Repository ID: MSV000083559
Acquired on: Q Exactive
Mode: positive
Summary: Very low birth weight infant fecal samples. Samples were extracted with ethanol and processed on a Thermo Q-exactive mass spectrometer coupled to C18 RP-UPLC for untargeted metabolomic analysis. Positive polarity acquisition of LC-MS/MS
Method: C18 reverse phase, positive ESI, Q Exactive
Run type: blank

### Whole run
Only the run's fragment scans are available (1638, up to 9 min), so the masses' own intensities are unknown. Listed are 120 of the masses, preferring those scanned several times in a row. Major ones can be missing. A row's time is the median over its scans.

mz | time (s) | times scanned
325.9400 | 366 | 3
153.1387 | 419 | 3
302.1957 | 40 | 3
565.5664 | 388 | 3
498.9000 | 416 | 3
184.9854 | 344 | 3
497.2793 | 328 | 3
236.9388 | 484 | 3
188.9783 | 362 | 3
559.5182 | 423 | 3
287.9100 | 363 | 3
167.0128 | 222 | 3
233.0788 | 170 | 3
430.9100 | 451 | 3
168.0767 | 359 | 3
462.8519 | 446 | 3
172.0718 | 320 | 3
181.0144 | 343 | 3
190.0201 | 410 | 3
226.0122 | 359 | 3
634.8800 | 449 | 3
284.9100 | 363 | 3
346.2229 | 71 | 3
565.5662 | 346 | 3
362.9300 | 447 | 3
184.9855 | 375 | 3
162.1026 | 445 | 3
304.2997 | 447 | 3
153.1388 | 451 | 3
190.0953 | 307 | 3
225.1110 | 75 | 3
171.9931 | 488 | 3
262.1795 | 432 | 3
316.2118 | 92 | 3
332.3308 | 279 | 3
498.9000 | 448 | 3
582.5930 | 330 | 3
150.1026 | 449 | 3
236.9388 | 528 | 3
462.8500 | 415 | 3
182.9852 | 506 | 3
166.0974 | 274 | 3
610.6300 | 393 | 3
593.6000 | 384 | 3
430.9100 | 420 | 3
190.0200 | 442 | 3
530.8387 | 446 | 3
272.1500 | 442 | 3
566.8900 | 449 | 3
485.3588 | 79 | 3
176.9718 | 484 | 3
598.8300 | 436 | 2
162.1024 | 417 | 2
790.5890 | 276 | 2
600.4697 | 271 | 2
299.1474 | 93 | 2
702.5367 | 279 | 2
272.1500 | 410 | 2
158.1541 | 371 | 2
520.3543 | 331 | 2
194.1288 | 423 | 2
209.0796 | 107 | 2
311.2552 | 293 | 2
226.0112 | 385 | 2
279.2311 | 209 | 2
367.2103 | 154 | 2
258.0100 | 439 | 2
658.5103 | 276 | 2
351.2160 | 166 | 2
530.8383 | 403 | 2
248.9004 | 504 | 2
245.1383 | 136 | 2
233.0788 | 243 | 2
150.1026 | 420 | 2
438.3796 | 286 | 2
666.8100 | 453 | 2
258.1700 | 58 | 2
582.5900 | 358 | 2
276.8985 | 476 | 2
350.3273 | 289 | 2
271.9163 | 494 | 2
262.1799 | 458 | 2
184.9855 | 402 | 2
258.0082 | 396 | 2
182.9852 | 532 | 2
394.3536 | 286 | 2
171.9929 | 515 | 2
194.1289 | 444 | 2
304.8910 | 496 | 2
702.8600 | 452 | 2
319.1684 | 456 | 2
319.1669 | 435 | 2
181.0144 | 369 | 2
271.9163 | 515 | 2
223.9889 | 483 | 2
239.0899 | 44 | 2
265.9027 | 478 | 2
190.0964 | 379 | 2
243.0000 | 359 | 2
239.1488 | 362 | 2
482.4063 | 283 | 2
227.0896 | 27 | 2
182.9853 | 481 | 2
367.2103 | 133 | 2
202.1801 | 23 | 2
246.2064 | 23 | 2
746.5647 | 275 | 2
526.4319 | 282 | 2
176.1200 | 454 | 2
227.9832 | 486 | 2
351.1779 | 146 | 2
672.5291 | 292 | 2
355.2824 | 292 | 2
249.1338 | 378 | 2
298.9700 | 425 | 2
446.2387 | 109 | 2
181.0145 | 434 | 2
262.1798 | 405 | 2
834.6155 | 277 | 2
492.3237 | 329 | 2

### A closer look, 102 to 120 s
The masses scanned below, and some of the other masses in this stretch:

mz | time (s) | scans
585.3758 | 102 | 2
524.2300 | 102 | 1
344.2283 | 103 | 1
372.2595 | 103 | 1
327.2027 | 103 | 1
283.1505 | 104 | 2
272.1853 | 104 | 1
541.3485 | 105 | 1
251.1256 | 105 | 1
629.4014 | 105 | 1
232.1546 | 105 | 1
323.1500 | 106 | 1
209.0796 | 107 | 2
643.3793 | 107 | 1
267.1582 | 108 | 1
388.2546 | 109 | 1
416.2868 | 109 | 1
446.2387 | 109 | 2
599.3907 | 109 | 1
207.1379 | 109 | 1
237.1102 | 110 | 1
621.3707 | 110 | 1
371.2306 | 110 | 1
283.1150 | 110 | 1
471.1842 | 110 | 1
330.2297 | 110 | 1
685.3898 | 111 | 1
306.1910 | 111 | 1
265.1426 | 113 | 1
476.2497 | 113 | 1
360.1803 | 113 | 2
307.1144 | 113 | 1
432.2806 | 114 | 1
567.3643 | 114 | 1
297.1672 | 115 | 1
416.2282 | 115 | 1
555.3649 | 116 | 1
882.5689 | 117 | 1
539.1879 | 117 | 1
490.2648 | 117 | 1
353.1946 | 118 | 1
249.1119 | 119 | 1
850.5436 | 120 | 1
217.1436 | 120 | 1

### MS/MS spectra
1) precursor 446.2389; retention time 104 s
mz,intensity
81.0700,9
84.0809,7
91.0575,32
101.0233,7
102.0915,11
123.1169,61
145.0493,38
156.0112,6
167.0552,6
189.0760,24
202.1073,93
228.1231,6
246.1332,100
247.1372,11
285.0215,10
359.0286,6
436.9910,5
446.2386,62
Tentative formulas, best first: C21H36NO9+, score 0.53. Under C21H36NO9+: peaks explained: 246.1332 C11H20NO5+, 228.1231 C11H18NO4+, 202.1073 C9H16NO4+, 189.0760 C8H13O5+, 167.0552 C5H11O6+, 145.0493 C6H9O4+, 123.1169 C9H15+, 101.0233 C4H5O3+, 81.0700 C6H9+. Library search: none.

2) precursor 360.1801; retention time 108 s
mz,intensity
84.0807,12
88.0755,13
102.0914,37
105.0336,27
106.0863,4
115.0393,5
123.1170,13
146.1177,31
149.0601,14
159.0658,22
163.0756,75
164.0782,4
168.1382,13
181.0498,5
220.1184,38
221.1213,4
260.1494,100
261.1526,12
Tentative composition C20H26NO5+.
Peaks: 105.0336 C7H5O+ | 115.0393 C5H7O3+ | 123.1170 C9H15+ | 149.0601 C9H9O2+ | 159.0658 C7H11O4+ | 163.0756 C10H11O2+ | 168.1382 C10H18NO+ | 181.0498 C9H9O4+ | 220.1184 C9H18NO5+ | 260.1494 C12H22NO5+

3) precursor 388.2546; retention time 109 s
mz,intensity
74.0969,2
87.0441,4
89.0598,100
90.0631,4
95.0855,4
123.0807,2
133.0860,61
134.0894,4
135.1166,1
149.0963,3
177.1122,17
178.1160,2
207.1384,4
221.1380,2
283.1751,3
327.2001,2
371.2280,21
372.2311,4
[M+NH4]+ of C16H34O9, probably Octaethylene glycol, OCCOCCOCCOCCOCCOCCOCCOCCO. Class: Organooxygen compounds.
Peaks: 87.0441 C4H7O2+ | 89.0598 C4H9O2+ (piece *CCOCCO) | 133.0860 C6H13O3+ (piece *CCOCCOCCO) | 177.1122 C8H17O4+ (piece *CCOCCOCCOCCO) | 371.2280 C16H35O9+ (NH3 lost)
Chance of each structure for C16H34O9 [M+NH4]+: Octaethylene glycol, OCCOCCOCCOCCOCCOCCOCCOCCO 0.89 | not listed 0.11

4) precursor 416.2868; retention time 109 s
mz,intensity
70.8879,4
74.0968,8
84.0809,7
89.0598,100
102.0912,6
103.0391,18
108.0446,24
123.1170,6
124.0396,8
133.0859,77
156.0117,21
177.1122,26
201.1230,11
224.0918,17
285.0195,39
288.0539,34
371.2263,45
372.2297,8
Tentative composition C18H42NO9+. Class: Organooxygen compounds. This scan alone may not settle the call.
Peaks: 89.0598 C4H9O2+ | 103.0391 C4H7O3+ | 123.1170 C9H15+ | 133.0859 C6H13O3+ | 177.1122 C8H17O4+ | 371.2263 C16H35O9+ (C2H7N lost)

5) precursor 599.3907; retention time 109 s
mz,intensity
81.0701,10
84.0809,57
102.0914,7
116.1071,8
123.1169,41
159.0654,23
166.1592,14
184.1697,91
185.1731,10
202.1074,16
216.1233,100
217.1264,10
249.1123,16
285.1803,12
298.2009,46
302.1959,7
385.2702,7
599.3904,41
Tentative composition C31H55N2O9+.
Peaks: 81.0701 C6H9+ | 84.0809 C5H10N+ | 102.0914 C5H12NO+ | 116.1071 C6H14NO+ | 123.1169 C9H15+ | 159.0654 C7H11O4+ | 166.1592 C11H20N+ | 184.1697 C11H22NO+ | 202.1074 C9H16NO4+ | 216.1233 C10H18NO4+ | 249.1123 C14H17O4+ | 285.1803 C14H25N2O4+ | 298.2009 C16H28NO4+ | 302.1959 C15H28NO5+ | 385.2702 C20H37N2O5+ | 599.3904 C31H55N2O9+ precursor

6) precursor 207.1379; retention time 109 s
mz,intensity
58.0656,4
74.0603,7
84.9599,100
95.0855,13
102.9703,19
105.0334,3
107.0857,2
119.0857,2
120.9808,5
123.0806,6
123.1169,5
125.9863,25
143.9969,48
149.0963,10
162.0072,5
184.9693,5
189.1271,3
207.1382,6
Ion formula C13H19O2+; adduct and structure open. This scan alone may not settle the call. Much of the strong signal is not assigned to this ion.

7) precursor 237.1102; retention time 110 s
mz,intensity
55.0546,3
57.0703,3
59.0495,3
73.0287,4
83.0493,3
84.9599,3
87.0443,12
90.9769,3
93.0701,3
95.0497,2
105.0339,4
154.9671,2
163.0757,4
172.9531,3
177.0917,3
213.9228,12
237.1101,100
By mass alone: 95.0497 C6H7O+, 93.0701 C7H9+, 87.0443 C4H7O2+, 73.0287 C3H5O2+, 59.0495 C3H7O+, 57.0703 C4H9+, 55.0546 C4H7+. Formula: undetermined. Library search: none.

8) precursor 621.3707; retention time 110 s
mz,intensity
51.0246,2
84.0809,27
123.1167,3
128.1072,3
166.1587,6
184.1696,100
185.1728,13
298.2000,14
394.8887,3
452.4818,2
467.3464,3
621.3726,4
By mass alone: 166.1587 C11H20N+, 84.0809 C5H10N+. Possible markers: 84.0809 (lysine or pipecolate immonium). Formula: undetermined. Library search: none.

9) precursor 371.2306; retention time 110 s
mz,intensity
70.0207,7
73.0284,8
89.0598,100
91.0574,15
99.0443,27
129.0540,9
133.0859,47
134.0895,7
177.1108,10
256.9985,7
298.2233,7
Appears at about the same time as scan 3, and the two masses fit one molecule, C16H34O9, as [M+NH4]+ there and [M+H]+ here. [M+H]+ of C16H34O9, probably Octaethylene glycol, OCCOCCOCCOCCOCCOCCOCCOCCO. Class: Organooxygen compounds.
Peaks: 73.0284 C3H5O2+ | 89.0598 C4H9O2+ (piece *CCOCCO) | 99.0443 C5H7O2+ | 129.0540 C6H9O3+ | 133.0859 C6H13O3+ (piece *CCOCCOCCO)
Chance of each structure for C16H34O9 [M+H]+: Octaethylene glycol, OCCOCCOCCOCCOCCOCCOCCOCCO 0.87 | not listed 0.13

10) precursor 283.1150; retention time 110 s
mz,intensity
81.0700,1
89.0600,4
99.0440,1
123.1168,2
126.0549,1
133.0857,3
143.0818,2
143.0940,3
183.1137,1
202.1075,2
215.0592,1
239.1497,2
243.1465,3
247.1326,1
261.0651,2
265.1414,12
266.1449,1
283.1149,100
Tentative composition C12H20NaO6+. This ion alone may not settle the call.

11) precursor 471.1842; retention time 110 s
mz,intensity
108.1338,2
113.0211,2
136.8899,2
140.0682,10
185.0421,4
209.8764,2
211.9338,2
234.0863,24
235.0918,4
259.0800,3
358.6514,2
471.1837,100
C20H32NaO11+; most likely C20H32O11 as [M+Na]+. No structure assigned. This scan alone may not settle the call.
Peaks: 113.0211 C3H6NaO3+ | 185.0421 C6H10NaO5+ | 234.0863 C11H15NaO4+• | 471.1837 C20H32NaO11+ precursor
Chance of each structure for C20H32O11 [M+Na]+: COc1cc(OC(CO)COC2OC(CO)C(O)C(O)C2O)c(OC)cc1CCCO 0.13 | COc1cc(CCCO)cc(OC)c1OC(CO)COC1OC(CO)C(O)C(O)C1O (in silico) 0.11 | not listed 0.76

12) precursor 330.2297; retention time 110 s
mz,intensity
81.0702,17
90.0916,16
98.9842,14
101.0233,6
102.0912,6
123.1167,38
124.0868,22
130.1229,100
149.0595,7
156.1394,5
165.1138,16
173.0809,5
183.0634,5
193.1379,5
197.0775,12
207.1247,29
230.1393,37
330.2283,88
By mass alone: 123.1167 C9H15+, 101.0233 C4H5O3+, 90.0916 C4H12NO+, 81.0702 C6H9+. Formula: undetermined. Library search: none.

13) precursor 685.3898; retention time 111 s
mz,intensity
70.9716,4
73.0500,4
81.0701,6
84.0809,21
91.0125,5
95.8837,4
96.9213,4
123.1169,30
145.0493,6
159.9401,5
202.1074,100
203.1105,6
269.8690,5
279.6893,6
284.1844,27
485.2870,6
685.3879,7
Tentative composition C34H57N2O12+.
Peaks: 81.0701 C6H9+ | 84.0809 C5H10N+ | 123.1169 C9H15+ | 145.0493 C6H9O4+ | 202.1074 C9H16NO4+ | 284.1844 C15H26NO4+ | 485.2870 C24H41N2O8+ | 685.3879 C34H57N2O12+ precursor
Chance of each structure for C34H56N2O12 [M+H]+: CC1(C)CC(OC(=O)CCC(=O)OC2CC(C)(C)N(CCOC(=O)CCC(=O)O)C(C)(C)C2)CC(C)(C)N1CCOC(=O)CCC(=O)O (in silico) 0.19 | not listed 0.81

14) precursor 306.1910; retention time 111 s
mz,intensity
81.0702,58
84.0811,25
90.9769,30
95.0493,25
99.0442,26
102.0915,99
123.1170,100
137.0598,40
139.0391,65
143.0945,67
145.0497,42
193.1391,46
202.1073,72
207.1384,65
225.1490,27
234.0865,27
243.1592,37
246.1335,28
Tentative composition C14H28NO6+.
Peaks: 81.0702 C6H9+ | 95.0493 C6H7O+ | 99.0442 C5H7O2+ | 123.1170 C9H15+ | 137.0598 C8H9O2+ | 139.0391 C7H7O3+ | 145.0497 C6H9O4+ | 202.1073 C9H16NO4+ | 207.1384 C13H19O2+ | 225.1490 C13H21O3+ | 243.1592 C13H23O4+ (CH5NO2 lost) | 246.1335 C11H20NO5+ (C3H8O lost)

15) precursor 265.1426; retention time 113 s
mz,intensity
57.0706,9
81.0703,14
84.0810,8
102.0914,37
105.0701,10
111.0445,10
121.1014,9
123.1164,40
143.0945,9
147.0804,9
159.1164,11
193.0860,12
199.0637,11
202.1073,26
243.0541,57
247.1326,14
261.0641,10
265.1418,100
Precursor loses H2O to 247.1326. By mass alone: 159.1164 C12H15+, 123.1164 C9H15+, 121.1014 C9H13+, 111.0445 C6H7O2+, 105.0701 C8H9+, 84.0810 C5H10N+, 81.0703 C6H9+, 57.0706 C4H9+. Formula: undetermined. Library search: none.

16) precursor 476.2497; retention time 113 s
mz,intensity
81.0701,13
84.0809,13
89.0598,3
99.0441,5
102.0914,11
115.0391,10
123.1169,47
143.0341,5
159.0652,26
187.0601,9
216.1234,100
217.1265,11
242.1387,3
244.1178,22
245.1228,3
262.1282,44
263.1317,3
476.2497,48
By mass alone: 123.1169 C9H15+, 115.0391 C5H7O3+, 84.0809 C5H10N+, 81.0701 C6H9+. Formula: undetermined. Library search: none.

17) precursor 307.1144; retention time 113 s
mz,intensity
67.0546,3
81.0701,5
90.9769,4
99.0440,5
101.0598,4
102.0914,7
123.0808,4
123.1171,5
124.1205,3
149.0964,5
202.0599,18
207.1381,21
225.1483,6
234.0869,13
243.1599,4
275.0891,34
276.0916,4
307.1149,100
Precursor loses CH4O to 275.0891. By mass alone: 149.0964 C10H13O+, 123.1171 C9H15+, 123.0808 C8H11O+, 81.0701 C6H9+, 67.0546 C5H7+. Formula: undetermined. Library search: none.

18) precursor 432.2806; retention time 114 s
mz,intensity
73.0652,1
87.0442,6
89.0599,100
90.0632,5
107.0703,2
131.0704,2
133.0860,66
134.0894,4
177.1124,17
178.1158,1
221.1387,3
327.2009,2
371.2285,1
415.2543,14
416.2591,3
[M+NH4]+ of C18H38O10, probably Nonaethylene glycol, OCCOCCOCCOCCOCCOCCOCCOCCOCCO. Class: Organooxygen compounds.
Peaks: 87.0442 C4H7O2+ | 89.0599 C4H9O2+ (piece *CCOCCO) | 133.0860 C6H13O3+ (piece *CCOCCOCCO) | 177.1124 C8H17O4+ (piece *CCOCCOCCOCCO) | 415.2543 C18H39O10+ (NH3 lost)
Chance of each structure for C18H38O10 [M+NH4]+: Nonaethylene glycol, OCCOCCOCCOCCOCCOCCOCCOCCOCCO 0.88 | not listed 0.12

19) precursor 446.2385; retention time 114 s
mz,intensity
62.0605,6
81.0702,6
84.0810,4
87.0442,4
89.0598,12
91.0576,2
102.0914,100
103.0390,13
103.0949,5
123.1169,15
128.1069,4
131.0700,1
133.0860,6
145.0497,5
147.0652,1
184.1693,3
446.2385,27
Tentative formulas, best first: C21H36NO9+, score 0.67. Under C21H36NO9+: fragments: 145.0497 C6H9O4+, 133.0860 C6H13O3+, 123.1169 C9H15+, 103.0390 C4H7O3+, 89.0598 C4H9O2+, 81.0702 C6H9+. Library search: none.

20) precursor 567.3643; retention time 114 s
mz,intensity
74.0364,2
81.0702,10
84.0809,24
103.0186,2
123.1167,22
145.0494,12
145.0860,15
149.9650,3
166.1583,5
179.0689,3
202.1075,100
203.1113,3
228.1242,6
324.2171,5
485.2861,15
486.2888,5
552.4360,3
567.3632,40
C30H51N2O8+; most likely C30H50N2O8 as [M+H]+. No structure assigned.
Peaks: 81.0702 C6H9+ | 84.0809 C5H10N+ | 123.1167 C9H15+ | 145.0494 C6H9O4+ | 145.0860 C7H13O3+ | 166.1583 C11H20N+ | 202.1075 C9H16NO4+ | 228.1242 C11H18NO4+ | 324.2171 C18H30NO4+ | 485.2861 C24H41N2O8+ (C6H10 lost) | 567.3632 C30H51N2O8+ precursor

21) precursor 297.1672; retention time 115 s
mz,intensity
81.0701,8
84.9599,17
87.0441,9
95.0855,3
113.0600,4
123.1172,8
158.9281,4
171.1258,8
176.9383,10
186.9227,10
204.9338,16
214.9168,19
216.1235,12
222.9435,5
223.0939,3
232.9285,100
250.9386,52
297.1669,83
Likely inorganic or metal-containing ion.

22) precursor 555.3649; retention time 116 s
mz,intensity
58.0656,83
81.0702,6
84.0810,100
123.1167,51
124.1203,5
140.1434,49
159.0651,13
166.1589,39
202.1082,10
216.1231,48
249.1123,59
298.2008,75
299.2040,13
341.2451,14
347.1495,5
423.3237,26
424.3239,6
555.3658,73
C29H51N2O8+; most likely C29H50N2O8 as [M+H]+. No structure assigned.
Peaks: 58.0656 C3H8N+ | 81.0702 C6H9+ | 84.0810 C5H10N+ | 123.1167 C9H15+ | 140.1434 C9H18N+ | 159.0651 C7H11O4+ | 166.1589 C11H20N+ | 202.1082 C9H16NO4+ | 216.1231 C10H18NO4+ | 249.1123 C14H17O4+ | 298.2008 C16H28NO4+ | 341.2451 C18H33N2O4+ | 423.3237 C24H43N2O4+ | 424.3239 C28H42NO2+ | 555.3658 C29H51N2O8+ precursor

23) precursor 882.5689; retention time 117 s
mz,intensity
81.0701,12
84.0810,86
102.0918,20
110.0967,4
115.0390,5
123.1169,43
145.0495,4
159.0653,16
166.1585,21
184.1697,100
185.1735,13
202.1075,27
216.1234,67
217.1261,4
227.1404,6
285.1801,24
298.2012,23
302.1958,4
By mass alone: 166.1585 C11H20N+, 123.1169 C9H15+, 115.0390 C5H7O3+, 102.0918 C5H12NO+, 84.0810 C5H10N+, 81.0701 C6H9+. Possible markers: 84.0810 (lysine or pipecolate immonium). Formula: undetermined. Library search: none.

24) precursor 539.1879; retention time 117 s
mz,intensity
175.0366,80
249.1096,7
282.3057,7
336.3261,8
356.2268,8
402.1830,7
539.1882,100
C27H32NaO10+; most likely C27H32O10 as [M+Na]+. No structure assigned. This ion alone may not settle the call.
Peaks: 175.0366 C8H8NaO3+ | 249.1096 C12H18NaO4+ | 539.1882 C27H32NaO10+ precursor

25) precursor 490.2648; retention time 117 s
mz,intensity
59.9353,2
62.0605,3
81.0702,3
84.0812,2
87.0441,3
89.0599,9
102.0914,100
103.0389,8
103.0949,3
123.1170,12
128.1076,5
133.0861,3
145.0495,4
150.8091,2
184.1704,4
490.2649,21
Tentative composition C23H40NO10+. This scan alone may not settle the call.
Peaks: 89.0599 C4H9O2+ | 102.0914 C5H12NO+ | 103.0389 C4H7O3+ | 123.1170 C9H15+ | 128.1076 C7H14NO+ | 184.1704 C11H22NO+ | 490.2649 C23H40NO10+ precursor

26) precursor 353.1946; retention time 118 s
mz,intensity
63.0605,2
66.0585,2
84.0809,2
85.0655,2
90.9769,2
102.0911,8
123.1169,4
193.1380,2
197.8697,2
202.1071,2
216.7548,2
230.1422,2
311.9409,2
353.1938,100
By mass alone: 123.1169 C9H15+, 85.0655 C5H9O+, 84.0809 C5H10N+. Possible markers: 84.0809 (lysine or pipecolate immonium). Formula: undetermined. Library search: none.

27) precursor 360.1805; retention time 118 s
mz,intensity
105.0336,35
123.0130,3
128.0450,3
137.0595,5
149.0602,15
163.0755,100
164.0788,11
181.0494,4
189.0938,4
Tentatively Di(propylene glycol) dibenzoate, CC(COCC(C)OC(=O)c1ccccc1)OC(=O)c1ccccc1 (C20H22O5, [M+NH4]+). Class: Benzene and substituted derivatives.
Peaks: 105.0336 C7H5O+ | 137.0595 C8H9O2+ | 149.0602 C9H9O2+ | 163.0755 C10H11O2+ | 181.0494 C9H9O4+
Chance of each structure for C20H22O5 [M+NH4]+: Di(propylene glycol) dibenzoate, CC(COCC(C)OC(=O)c1ccccc1)OC(=O)c1ccccc1 0.62 | 2-(2-benzoyloxypropoxy)propyl benzoate, CC(COC(=O)c1ccccc1)OCC(C)OC(=O)c1ccccc1 0.14 | 2-(1-benzoyloxypropan-2-yloxy)propyl benzoate, CC(COC(=O)c1ccccc1)OC(C)COC(=O)c1ccccc1 0.06 | 3-(3-benzoyloxypropoxy)propyl benzoate, O=C(OCCCOCCCOC(=O)c1ccccc1)c1ccccc1 0.04 | not listed 0.14

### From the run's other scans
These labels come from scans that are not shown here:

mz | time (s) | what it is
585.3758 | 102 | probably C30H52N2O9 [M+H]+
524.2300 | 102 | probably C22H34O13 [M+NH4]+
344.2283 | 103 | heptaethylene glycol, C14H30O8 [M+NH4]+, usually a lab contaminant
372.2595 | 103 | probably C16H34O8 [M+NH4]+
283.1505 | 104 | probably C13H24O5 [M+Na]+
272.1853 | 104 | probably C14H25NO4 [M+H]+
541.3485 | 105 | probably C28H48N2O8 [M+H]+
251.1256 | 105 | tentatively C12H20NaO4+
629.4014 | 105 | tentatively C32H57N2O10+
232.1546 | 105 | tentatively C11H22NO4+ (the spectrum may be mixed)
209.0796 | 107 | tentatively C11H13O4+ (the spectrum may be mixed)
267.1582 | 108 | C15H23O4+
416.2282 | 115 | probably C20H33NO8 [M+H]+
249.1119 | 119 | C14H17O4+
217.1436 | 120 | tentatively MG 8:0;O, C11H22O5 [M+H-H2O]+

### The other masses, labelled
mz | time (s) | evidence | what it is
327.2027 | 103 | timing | probably [M+H]+ of the molecule that gives 344.2283 (heptaethylene glycol), usually a lab contaminant
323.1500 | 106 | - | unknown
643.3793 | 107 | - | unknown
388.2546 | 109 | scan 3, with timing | probably [M+NH4]+ of the molecule that gives 371.2306 (likely Octaethylene glycol), usually a lab contaminant
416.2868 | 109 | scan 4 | tentatively C18H42NO9+
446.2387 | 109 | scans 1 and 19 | unknown
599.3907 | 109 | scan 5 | tentatively C31H55N2O9+
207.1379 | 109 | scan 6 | probably C13H19O2+ (the spectrum may be mixed)
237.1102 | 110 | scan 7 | unknown
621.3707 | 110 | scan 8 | unknown
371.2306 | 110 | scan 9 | likely Octaethylene glycol, C16H34O9 [M+H]+, usually a lab contaminant
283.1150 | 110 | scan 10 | tentatively C12H20NaO6+
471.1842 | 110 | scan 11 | probably C20H32O11 [M+Na]+
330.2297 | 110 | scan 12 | unknown
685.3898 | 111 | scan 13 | tentatively C34H57N2O12+
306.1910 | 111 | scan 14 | tentatively C14H28NO6+
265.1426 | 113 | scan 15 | unknown
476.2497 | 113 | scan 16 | unknown
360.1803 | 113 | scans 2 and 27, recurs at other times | tentatively Di(propylene glycol) dibenzoate, C20H22O5 [M+NH4]+, usually a lab contaminant (perhaps background, or a peak's tail)
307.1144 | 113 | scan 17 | unknown
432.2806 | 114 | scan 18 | likely Nonaethylene glycol, C18H38O10 [M+NH4]+, usually a lab contaminant
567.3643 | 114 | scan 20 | probably C30H50N2O8 [M+H]+
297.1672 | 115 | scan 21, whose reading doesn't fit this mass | unknown
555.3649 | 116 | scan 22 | probably C29H50N2O8 [M+H]+
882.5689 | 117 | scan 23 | unknown
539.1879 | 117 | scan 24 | probably C27H32O10 [M+Na]+
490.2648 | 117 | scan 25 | tentatively C23H40NO10+
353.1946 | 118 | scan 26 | unknown
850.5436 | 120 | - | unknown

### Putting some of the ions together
- At 103 s, 2 masses probably come from one molecule, heptaethylene glycol (C14H30O8), usually a lab contaminant: 344.2283 [M+NH4]+ and 327.2027 [M+H]+.
- At 110 s, 2 masses probably come from one molecule, likely Octaethylene glycol (C16H34O9), usually a lab contaminant: 371.2306 [M+H]+ and 388.2546 [M+NH4]+.